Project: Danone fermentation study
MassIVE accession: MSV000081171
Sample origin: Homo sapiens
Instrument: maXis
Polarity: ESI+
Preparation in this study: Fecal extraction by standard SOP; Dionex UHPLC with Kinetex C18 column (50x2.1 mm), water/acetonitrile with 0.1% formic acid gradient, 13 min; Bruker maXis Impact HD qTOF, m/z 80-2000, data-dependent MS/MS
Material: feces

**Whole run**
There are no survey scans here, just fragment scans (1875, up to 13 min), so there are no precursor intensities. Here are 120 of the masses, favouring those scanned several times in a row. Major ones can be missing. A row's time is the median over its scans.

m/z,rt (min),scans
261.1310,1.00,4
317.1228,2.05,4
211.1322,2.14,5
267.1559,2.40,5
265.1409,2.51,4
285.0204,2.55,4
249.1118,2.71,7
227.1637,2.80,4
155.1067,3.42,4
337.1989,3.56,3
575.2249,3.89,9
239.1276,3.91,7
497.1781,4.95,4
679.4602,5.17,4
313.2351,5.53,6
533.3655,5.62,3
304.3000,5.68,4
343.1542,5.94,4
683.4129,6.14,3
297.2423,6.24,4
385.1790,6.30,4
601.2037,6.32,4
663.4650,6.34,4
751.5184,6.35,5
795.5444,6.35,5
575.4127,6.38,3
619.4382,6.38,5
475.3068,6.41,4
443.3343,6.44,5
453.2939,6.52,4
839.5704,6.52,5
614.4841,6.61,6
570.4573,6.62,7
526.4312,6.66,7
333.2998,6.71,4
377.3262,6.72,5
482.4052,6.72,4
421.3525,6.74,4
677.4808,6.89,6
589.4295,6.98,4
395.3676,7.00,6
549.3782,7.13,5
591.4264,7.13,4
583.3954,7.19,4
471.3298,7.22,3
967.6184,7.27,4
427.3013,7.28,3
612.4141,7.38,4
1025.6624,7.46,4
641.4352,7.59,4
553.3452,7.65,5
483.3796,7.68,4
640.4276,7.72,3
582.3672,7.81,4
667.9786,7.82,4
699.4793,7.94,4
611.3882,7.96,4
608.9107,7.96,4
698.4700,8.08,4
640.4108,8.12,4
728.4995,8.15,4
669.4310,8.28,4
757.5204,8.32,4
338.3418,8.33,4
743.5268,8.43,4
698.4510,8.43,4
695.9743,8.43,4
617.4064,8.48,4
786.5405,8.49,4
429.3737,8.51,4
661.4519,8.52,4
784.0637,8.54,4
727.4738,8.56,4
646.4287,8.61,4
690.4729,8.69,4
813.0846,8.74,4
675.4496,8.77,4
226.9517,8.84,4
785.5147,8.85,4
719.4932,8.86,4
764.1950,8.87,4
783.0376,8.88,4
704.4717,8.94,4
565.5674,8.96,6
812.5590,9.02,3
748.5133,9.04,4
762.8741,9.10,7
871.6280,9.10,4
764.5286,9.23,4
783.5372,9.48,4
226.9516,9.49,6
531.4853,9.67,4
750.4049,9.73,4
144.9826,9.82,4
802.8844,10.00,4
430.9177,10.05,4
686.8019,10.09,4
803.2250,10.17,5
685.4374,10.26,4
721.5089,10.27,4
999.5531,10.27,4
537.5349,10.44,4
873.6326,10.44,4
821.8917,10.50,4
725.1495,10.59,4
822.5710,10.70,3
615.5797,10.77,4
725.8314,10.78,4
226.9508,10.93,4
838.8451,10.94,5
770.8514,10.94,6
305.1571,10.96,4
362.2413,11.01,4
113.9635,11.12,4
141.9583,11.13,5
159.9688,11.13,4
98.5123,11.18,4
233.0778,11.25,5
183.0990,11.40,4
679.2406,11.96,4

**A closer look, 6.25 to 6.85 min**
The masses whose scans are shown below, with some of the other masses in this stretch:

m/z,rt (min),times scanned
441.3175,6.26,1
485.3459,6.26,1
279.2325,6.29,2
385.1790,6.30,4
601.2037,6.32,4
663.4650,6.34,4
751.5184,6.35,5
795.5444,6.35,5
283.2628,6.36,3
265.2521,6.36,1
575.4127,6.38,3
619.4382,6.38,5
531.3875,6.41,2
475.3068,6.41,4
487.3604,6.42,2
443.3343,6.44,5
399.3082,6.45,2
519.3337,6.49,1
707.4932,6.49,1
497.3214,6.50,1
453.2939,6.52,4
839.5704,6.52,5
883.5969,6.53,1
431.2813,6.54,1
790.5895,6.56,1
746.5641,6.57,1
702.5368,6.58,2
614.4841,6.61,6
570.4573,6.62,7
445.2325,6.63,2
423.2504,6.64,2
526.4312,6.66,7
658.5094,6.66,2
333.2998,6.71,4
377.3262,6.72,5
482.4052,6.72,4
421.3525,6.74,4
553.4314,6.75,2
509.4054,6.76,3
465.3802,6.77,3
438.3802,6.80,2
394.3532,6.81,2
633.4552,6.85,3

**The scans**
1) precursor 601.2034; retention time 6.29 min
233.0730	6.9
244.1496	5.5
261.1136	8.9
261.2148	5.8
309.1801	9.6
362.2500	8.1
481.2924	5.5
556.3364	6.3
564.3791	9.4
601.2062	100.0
Ion formula probably C32H34NaO10+. A better scan would help confirm this.

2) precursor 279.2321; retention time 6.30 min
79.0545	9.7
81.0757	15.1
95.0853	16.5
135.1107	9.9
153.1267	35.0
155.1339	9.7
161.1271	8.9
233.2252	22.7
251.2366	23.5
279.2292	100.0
Precursor loses CO to 251.2366. Small ions: 95.0853 C7H11+, 79.0545 C6H7+. Ranked ion formulas (unconfirmed): C18H31O2+ 0.72.

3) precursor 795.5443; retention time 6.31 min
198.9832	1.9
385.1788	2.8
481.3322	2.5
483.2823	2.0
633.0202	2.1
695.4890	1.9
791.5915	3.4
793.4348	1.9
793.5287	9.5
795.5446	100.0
Ion formula probably C39H80NaO14+. Another ion of the same compound would help confirm this.

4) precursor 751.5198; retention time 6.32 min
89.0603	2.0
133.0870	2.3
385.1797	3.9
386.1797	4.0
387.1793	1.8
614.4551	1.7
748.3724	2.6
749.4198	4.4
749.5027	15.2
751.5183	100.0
Ion formula probably C37H76NaO13+. Another ion of the same compound would help confirm this.

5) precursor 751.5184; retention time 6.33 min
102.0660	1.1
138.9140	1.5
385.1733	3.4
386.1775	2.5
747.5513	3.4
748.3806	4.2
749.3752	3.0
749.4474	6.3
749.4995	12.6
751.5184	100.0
Ion formula probably C37H76NaO13+. Another ion of the same compound would help confirm this.

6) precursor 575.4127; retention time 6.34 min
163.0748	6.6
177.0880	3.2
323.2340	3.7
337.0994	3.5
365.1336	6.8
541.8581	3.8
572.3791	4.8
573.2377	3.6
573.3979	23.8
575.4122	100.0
Ion formula probably C29H60NaO9+. Another ion of the same compound would help confirm this.

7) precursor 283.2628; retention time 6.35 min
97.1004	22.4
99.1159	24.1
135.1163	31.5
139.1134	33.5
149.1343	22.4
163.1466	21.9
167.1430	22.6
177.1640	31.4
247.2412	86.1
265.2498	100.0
Precursor loses 2 H2O to 247.2412. Ion formula C18H35O2+; adduct and structure open. A better scan would help confirm this.

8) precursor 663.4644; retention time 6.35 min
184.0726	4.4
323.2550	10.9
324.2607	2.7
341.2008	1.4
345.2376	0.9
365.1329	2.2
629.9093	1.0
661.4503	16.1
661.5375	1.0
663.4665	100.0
Ion formula probably C33H68NaO11+. Another ion of the same compound would help confirm this.

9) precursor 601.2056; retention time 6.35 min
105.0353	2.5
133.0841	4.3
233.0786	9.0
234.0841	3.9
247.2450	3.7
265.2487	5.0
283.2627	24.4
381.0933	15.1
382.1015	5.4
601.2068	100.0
Ion formula probably C32H34NaO10+. A better scan would help confirm this.

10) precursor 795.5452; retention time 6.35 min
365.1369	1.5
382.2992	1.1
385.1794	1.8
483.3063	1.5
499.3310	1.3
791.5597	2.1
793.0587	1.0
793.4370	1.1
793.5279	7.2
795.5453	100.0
Ion formula probably C39H80NaO14+. Another ion of the same compound would help confirm this.

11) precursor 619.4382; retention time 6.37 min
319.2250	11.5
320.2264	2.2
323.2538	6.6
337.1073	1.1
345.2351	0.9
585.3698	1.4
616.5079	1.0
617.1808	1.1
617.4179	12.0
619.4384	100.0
Ion formula probably C31H64NaO10+. Another ion of the same compound would help confirm this.

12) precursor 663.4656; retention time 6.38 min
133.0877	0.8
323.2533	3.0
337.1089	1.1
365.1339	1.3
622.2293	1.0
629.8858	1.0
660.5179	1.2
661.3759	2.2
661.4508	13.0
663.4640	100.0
Ion formula probably C33H68NaO11+. Another ion of the same compound would help confirm this.

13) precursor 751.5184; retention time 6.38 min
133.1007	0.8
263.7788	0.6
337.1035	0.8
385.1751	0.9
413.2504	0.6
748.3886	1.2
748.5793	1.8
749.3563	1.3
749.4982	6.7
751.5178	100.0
Ion formula probably C37H76NaO13+. Another ion of the same compound would help confirm this.

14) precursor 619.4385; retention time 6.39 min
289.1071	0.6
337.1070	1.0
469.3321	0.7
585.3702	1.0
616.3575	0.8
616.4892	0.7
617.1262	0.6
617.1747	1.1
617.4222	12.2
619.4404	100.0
Ion formula probably C31H64NaO10+. Another ion of the same compound would help confirm this.

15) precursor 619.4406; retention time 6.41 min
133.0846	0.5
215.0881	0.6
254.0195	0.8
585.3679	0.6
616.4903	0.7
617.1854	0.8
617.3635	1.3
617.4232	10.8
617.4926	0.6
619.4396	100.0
Ion formula probably C31H64NaO10+. Another ion of the same compound would help confirm this.

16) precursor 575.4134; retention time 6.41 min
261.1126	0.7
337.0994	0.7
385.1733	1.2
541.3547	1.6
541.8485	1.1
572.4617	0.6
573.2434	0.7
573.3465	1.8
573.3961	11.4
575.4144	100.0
Ion formula probably C29H60NaO9+. Another ion of the same compound would help confirm this.

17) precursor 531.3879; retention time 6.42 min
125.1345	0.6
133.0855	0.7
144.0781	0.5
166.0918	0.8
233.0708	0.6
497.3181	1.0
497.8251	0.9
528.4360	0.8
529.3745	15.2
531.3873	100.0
Ion formula probably C27H56NaO8+. Another ion of the same compound would help confirm this.

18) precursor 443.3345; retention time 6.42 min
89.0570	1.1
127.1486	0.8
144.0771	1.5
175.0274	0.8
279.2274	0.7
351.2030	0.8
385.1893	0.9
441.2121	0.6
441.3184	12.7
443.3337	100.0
Ion formula probably C23H48NaO6+. Another ion of the same compound would help confirm this.

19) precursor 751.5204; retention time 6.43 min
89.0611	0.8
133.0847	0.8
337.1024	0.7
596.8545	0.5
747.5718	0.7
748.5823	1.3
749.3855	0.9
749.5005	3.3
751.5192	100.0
Ion formula probably C37H76NaO13+. Another ion of the same compound would help confirm this.

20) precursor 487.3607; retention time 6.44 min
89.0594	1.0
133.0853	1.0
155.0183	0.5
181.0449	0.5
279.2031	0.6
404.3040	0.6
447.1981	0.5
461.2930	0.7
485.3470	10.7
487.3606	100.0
Ion formula probably C25H52NaO7+. Another ion of the same compound would help confirm this.

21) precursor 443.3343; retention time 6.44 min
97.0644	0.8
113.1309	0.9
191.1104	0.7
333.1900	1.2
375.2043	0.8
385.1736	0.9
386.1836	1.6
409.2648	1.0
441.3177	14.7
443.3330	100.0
Ion formula probably C23H48NaO6+. Another ion of the same compound would help confirm this.

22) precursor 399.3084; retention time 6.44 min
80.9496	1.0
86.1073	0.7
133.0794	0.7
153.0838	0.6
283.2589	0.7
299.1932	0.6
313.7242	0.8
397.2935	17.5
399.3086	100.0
Ion formula probably C21H44NaO5+. Another ion of the same compound would help confirm this.

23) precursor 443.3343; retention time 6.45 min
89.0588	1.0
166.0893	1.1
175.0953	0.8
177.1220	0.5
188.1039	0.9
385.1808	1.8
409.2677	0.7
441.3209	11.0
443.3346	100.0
Ion formula probably C23H48NaO6+. Another ion of the same compound would help confirm this.

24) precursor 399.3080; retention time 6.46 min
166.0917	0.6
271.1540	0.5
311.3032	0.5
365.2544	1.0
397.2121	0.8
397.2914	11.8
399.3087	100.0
Ion formula C21H44NaO5+; adduct and structure open. Another ion of the same compound would help confirm this.

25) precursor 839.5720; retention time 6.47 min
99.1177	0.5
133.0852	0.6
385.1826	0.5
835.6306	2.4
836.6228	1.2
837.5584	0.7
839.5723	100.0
Ion formula probably C41H84NaO15+. Another ion of the same compound would help confirm this.

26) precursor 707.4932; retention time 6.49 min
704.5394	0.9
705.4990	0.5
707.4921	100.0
Ion formula probably C35H72NaO12+. Another ion of the same compound would help confirm this.

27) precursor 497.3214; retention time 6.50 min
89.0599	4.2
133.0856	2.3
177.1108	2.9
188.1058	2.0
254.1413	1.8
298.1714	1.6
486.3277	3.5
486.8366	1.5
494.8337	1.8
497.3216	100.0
Small ions: 89.0599 C4H9O2+. Commonly read as 89.0599 (polyethylene glycol unit), though other structures fit.

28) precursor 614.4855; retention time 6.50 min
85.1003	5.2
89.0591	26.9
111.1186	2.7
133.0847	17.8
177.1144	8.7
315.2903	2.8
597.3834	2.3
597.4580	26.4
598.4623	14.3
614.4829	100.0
Precursor loses NH3 to 597.4580. Ion formula probably C31H68NO10+. A better scan would help confirm this.

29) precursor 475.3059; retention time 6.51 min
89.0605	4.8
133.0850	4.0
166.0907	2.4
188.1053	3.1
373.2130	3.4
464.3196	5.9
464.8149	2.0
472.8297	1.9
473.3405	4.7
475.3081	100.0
Small ions: 89.0605 C4H9O2+. Commonly read as 89.0605 (polyethylene glycol unit), though other structures fit.

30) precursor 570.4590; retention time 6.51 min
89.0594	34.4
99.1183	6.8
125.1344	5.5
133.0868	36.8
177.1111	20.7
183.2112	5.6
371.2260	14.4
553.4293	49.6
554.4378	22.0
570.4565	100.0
Small ions: 89.0594 C4H9O2+. Commonly read as 89.0594 (polyethylene glycol unit), though other structures fit.

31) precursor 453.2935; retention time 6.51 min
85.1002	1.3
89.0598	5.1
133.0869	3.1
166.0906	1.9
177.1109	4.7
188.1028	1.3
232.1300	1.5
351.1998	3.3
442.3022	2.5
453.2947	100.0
Small ions: 89.0598 C4H9O2+, 85.1002 C6H13+. Commonly read as 89.0598 (polyethylene glycol unit), though other structures fit.

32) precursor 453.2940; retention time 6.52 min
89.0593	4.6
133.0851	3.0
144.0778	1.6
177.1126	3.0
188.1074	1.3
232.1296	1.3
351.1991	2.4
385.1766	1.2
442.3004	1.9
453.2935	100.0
Small ions: 89.0593 C4H9O2+. Commonly read as 89.0593 (polyethylene glycol unit), though other structures fit.

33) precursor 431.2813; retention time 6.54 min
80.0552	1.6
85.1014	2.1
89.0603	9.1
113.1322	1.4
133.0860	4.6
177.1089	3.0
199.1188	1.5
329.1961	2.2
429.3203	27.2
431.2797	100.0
Small ions: 133.0860 C6H13O3+, 113.1322 C8H17+, 89.0603 C4H9O2+, 85.1014 C6H13+. Commonly read as 133.0860 (polyethylene glycol unit), 89.0603 (polyethylene glycol unit), though other structures fit.

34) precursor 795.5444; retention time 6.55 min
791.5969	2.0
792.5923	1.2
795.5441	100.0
Ion formula C39H80NaO14+; adduct and structure open. Another ion of the same compound would help confirm this.

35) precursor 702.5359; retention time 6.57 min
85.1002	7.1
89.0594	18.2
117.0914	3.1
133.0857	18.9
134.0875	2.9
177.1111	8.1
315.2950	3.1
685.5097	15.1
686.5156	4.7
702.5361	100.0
Precursor loses NH3 to 685.5097. [M+NH4]+ of C35H72O12; a weak lead is CCCCCCCCCCCCCOCCOCCOCCOCCOCCOCCOCCOCCOCCOCCOCCO or something close to it. Class: Organooxygen compounds.
Candidates for C35H72O12 [M+NH4]+, with the chance of each: 0.41 CCCCCCCCCCCCCOCCOCCOCCOCCOCCOCCOCCOCCOCCOCCOCCO; 0.07 CC(C)CCCCCCCCCCOCCOCCOCCOCCOCCOCCOCCOCCOCCOCCOCCO; 0.52 none of these

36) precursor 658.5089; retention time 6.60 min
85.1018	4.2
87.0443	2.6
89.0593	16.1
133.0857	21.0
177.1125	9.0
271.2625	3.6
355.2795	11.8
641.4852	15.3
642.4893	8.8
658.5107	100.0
[M+NH4]+ of C33H68O11; a weak lead is C13-Alcohol-10-ethoxylate, CCCCCCCCCCCCCOCCOCCOCCOCCOCCOCCOCCOCCOCCOCCO or something close to it. Class: Organooxygen compounds.
Candidates for C33H68O11 [M+NH4]+, with the chance of each: 0.40 C13-Alcohol-10-ethoxylate, CCCCCCCCCCCCCOCCOCCOCCOCCOCCOCCOCCOCCOCCOCCO; 0.07 CC(C)CCCCCCCCCCOCCOCCOCCOCCOCCOCCOCCOCCOCCOCCO; 0.53 none of these

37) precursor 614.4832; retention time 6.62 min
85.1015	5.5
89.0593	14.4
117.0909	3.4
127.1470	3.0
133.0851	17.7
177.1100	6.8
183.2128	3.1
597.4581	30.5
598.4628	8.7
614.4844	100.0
Precursor loses NH3 to 597.4581. Assigned ions: 597.4581 C31H65O10+, 133.0851 C6H13O3+. [M+NH4]+ of C31H64O10; a weak lead is CCCCCCCCCCCCCOCCOCCOCCOCCOCCOCCOCCOCCOCCO or something close to it. Class: Organooxygen compounds.
Candidates for C31H64O10 [M+NH4]+, with the chance of each: 0.37 CCCCCCCCCCCCCOCCOCCOCCOCCOCCOCCOCCOCCOCCO; 0.06 CC(C)CCCCCCCCCCOCCOCCOCCOCCOCCOCCOCCOCCOCCO; 0.04 CCCCCCCCCCC(C)COCCOCCOCCOCCOCCOCCOCCOCCOCCO; 0.53 none of these

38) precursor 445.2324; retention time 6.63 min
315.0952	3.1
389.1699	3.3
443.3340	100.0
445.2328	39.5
Ion formula probably C20H39NaO7P+. Much of the strong signal is not assigned to this ion.

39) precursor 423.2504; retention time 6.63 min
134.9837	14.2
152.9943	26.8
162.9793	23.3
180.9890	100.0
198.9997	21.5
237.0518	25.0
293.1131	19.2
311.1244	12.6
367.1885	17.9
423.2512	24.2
Precursor loses C4H8 to 367.1885. [M+H]+ of C20H39O7P, probably dibutyl 2-dibutoxyphosphorylbutanedioate, CCCCOC(=O)CC(C(=O)OCCCC)P(=O)(OCCCC)OCCCC.
Candidates for C20H39O7P [M+H]+, with the chance of each: 0.76 dibutyl 2-dibutoxyphosphorylbutanedioate, CCCCOC(=O)CC(C(=O)OCCCC)P(=O)(OCCCC)OCCCC; 0.24 none of these

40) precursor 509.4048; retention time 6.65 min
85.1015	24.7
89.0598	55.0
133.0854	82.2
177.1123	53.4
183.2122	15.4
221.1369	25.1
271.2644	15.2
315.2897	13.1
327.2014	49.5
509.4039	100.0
Fragment formulas: 327.2014 C14H31O8+, 315.2897 C19H39O3+, 85.1015 C6H13+. Ion C27H57O8+, likely [M+H]+ of C27H56O8; structure open.
Candidates for C27H56O8 [M+H]+, with the chance of each: 0.27 CCCCCCCCCCCCCOCCOCCOCCOCCOCCOCCOCCO; 0.11 CC(C)CCCCCCCCCCOCCOCCOCCOCCOCCOCCOCCO; 0.62 none of these

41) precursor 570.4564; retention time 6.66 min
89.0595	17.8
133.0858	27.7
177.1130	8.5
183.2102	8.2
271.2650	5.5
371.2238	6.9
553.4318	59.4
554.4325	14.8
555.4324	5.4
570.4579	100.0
Ion formula probably C29H64NO9+. Another ion of the same compound would help confirm this.

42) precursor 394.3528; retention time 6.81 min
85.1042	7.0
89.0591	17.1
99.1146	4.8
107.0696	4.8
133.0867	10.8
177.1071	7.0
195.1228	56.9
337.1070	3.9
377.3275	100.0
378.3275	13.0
Precursor loses NH3 to 377.3275. Ion C21H48NO5+, likely [M+NH4]+ of C21H44O5; structure open. Class: Organooxygen compounds. A better scan would help confirm this.
Candidates for C21H44O5 [M+NH4]+, with the chance of each: 0.21 2-[2-[2-(2-tridecoxyethoxy)ethoxy]ethoxy]ethanol, CCCCCCCCCCCCCOCCOCCOCCOCCO; 0.09 2-[2-[2-[2-(11-methyldodecoxy)ethoxy]ethoxy]ethoxy]ethanol, CC(C)CCCCCCCCCCOCCOCCOCCOCCO; 0.03 CCCCCCCCCC(C)CCOCCOCCOCCOCCO (in silico); 0.67 none of these

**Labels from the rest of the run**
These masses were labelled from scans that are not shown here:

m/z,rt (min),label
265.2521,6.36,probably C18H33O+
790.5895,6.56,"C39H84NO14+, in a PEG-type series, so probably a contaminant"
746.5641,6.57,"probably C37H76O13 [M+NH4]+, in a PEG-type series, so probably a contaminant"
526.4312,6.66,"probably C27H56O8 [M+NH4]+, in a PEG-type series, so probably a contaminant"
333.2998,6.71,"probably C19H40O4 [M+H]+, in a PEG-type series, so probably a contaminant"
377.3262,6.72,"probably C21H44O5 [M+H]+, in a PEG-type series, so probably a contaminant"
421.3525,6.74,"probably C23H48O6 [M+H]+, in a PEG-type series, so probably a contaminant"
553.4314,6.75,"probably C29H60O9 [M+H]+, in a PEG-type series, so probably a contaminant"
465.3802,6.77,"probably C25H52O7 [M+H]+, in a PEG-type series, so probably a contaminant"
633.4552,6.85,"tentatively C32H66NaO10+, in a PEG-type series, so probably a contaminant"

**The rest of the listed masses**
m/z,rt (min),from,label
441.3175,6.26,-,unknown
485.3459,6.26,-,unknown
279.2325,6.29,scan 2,unknown
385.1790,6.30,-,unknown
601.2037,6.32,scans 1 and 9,tentatively C32H34NaO10+
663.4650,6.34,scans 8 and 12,"tentatively C33H68NaO11+, in a PEG-type series, so probably a contaminant"
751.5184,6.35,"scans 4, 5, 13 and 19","tentatively C37H76NaO13+, in a PEG-type series, so probably a contaminant"
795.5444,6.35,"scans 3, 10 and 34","tentatively C39H80NaO14+, in a PEG-type series, so probably a contaminant"
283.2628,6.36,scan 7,probably C18H35O2+
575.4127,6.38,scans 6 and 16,"tentatively C29H60NaO9+, in a PEG-type series, so probably a contaminant"
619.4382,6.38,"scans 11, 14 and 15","tentatively C31H64NaO10+, in a PEG-type series, so probably a contaminant"
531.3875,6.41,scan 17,"tentatively C27H56NaO8+, in a PEG-type series, so probably a contaminant"
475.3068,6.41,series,"probably a PEG-type polymer or detergent, one of a series with steps of C2H4O"
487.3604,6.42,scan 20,"tentatively C25H52NaO7+, in a PEG-type series, so probably a contaminant"
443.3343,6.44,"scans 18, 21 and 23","tentatively C23H48NaO6+, in a PEG-type series, so probably a contaminant"
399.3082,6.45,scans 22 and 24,"tentatively C21H44NaO5+, in a PEG-type series, so probably a contaminant"
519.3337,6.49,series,"probably a PEG-type polymer or detergent, one of a series with steps of C2H4O"
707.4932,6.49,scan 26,"tentatively C35H72NaO12+, in a PEG-type series, so probably a contaminant"
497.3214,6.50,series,"probably a PEG-type polymer or detergent, one of a series with steps of C2H4O"
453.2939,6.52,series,"probably a PEG-type polymer or detergent, one of a series with steps of C2H4O"
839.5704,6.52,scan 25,"tentatively C41H84NaO15+, in a PEG-type series, so probably a contaminant"
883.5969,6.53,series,"probably a PEG-type polymer or detergent, one of a series with steps of C2H4O"
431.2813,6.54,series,"probably a PEG-type polymer or detergent, one of a series with steps of C2H4O"
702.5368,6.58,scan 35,"tentatively CCCCCCCCCCCCCOCCOCCOCCOCCOCCOCCOCCOCCOCCOCCOCCO or an isomer, C35H72O12 [M+NH4]+, usually a lab contaminant"
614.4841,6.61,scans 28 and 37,"tentatively CCCCCCCCCCCCCOCCOCCOCCOCCOCCOCCOCCOCCOCCO or an isomer, C31H64O10 [M+NH4]+, usually a lab contaminant"
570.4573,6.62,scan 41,"tentatively C29H64NO9+, in a PEG-type series, so probably a contaminant"
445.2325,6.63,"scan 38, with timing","probably [M+Na]+ of the molecule that gives 423.2504 (likely dibutyl 2-dibutoxyphosphorylbutanedioate), usually a lab contaminant"
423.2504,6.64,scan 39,"likely dibutyl 2-dibutoxyphosphorylbutanedioate, C20H39O7P [M+H]+, usually a lab contaminant"
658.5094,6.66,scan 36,"tentatively C13-Alcohol-10-ethoxylate or an isomer, C33H68O11 [M+NH4]+, usually a lab contaminant"
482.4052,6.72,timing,"probably [M+NH4]+ of the molecule that gives 465.3802 (C25H52O7), in a PEG-type series, so probably a contaminant"
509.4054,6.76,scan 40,"probably C27H56O8 [M+H]+, in a PEG-type series, so probably a contaminant"
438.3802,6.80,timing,"probably [M+NH4]+ of the molecule that gives 421.3525 (C23H48O6), in a PEG-type series, so probably a contaminant"
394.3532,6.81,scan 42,"probably C21H44O5 [M+NH4]+, in a PEG-type series, so probably a contaminant"

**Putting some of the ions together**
- At 6.64 min, 2 masses probably come from one molecule, likely dibutyl 2-dibutoxyphosphorylbutanedioate (C20H39O7P), usually a lab contaminant: 423.2504 [M+H]+ and 445.2325 [M+Na]+.
- At 6.74 min, 2 masses probably come from one molecule, C23H48O6, in a PEG-type series, so probably a contaminant: 421.3525 [M+H]+ and 438.3802 [M+NH4]+.
- At 6.77 min, 2 masses probably come from one molecule, C25H52O7, in a PEG-type series, so probably a contaminant: 465.3802 [M+H]+ and 482.4052 [M+NH4]+.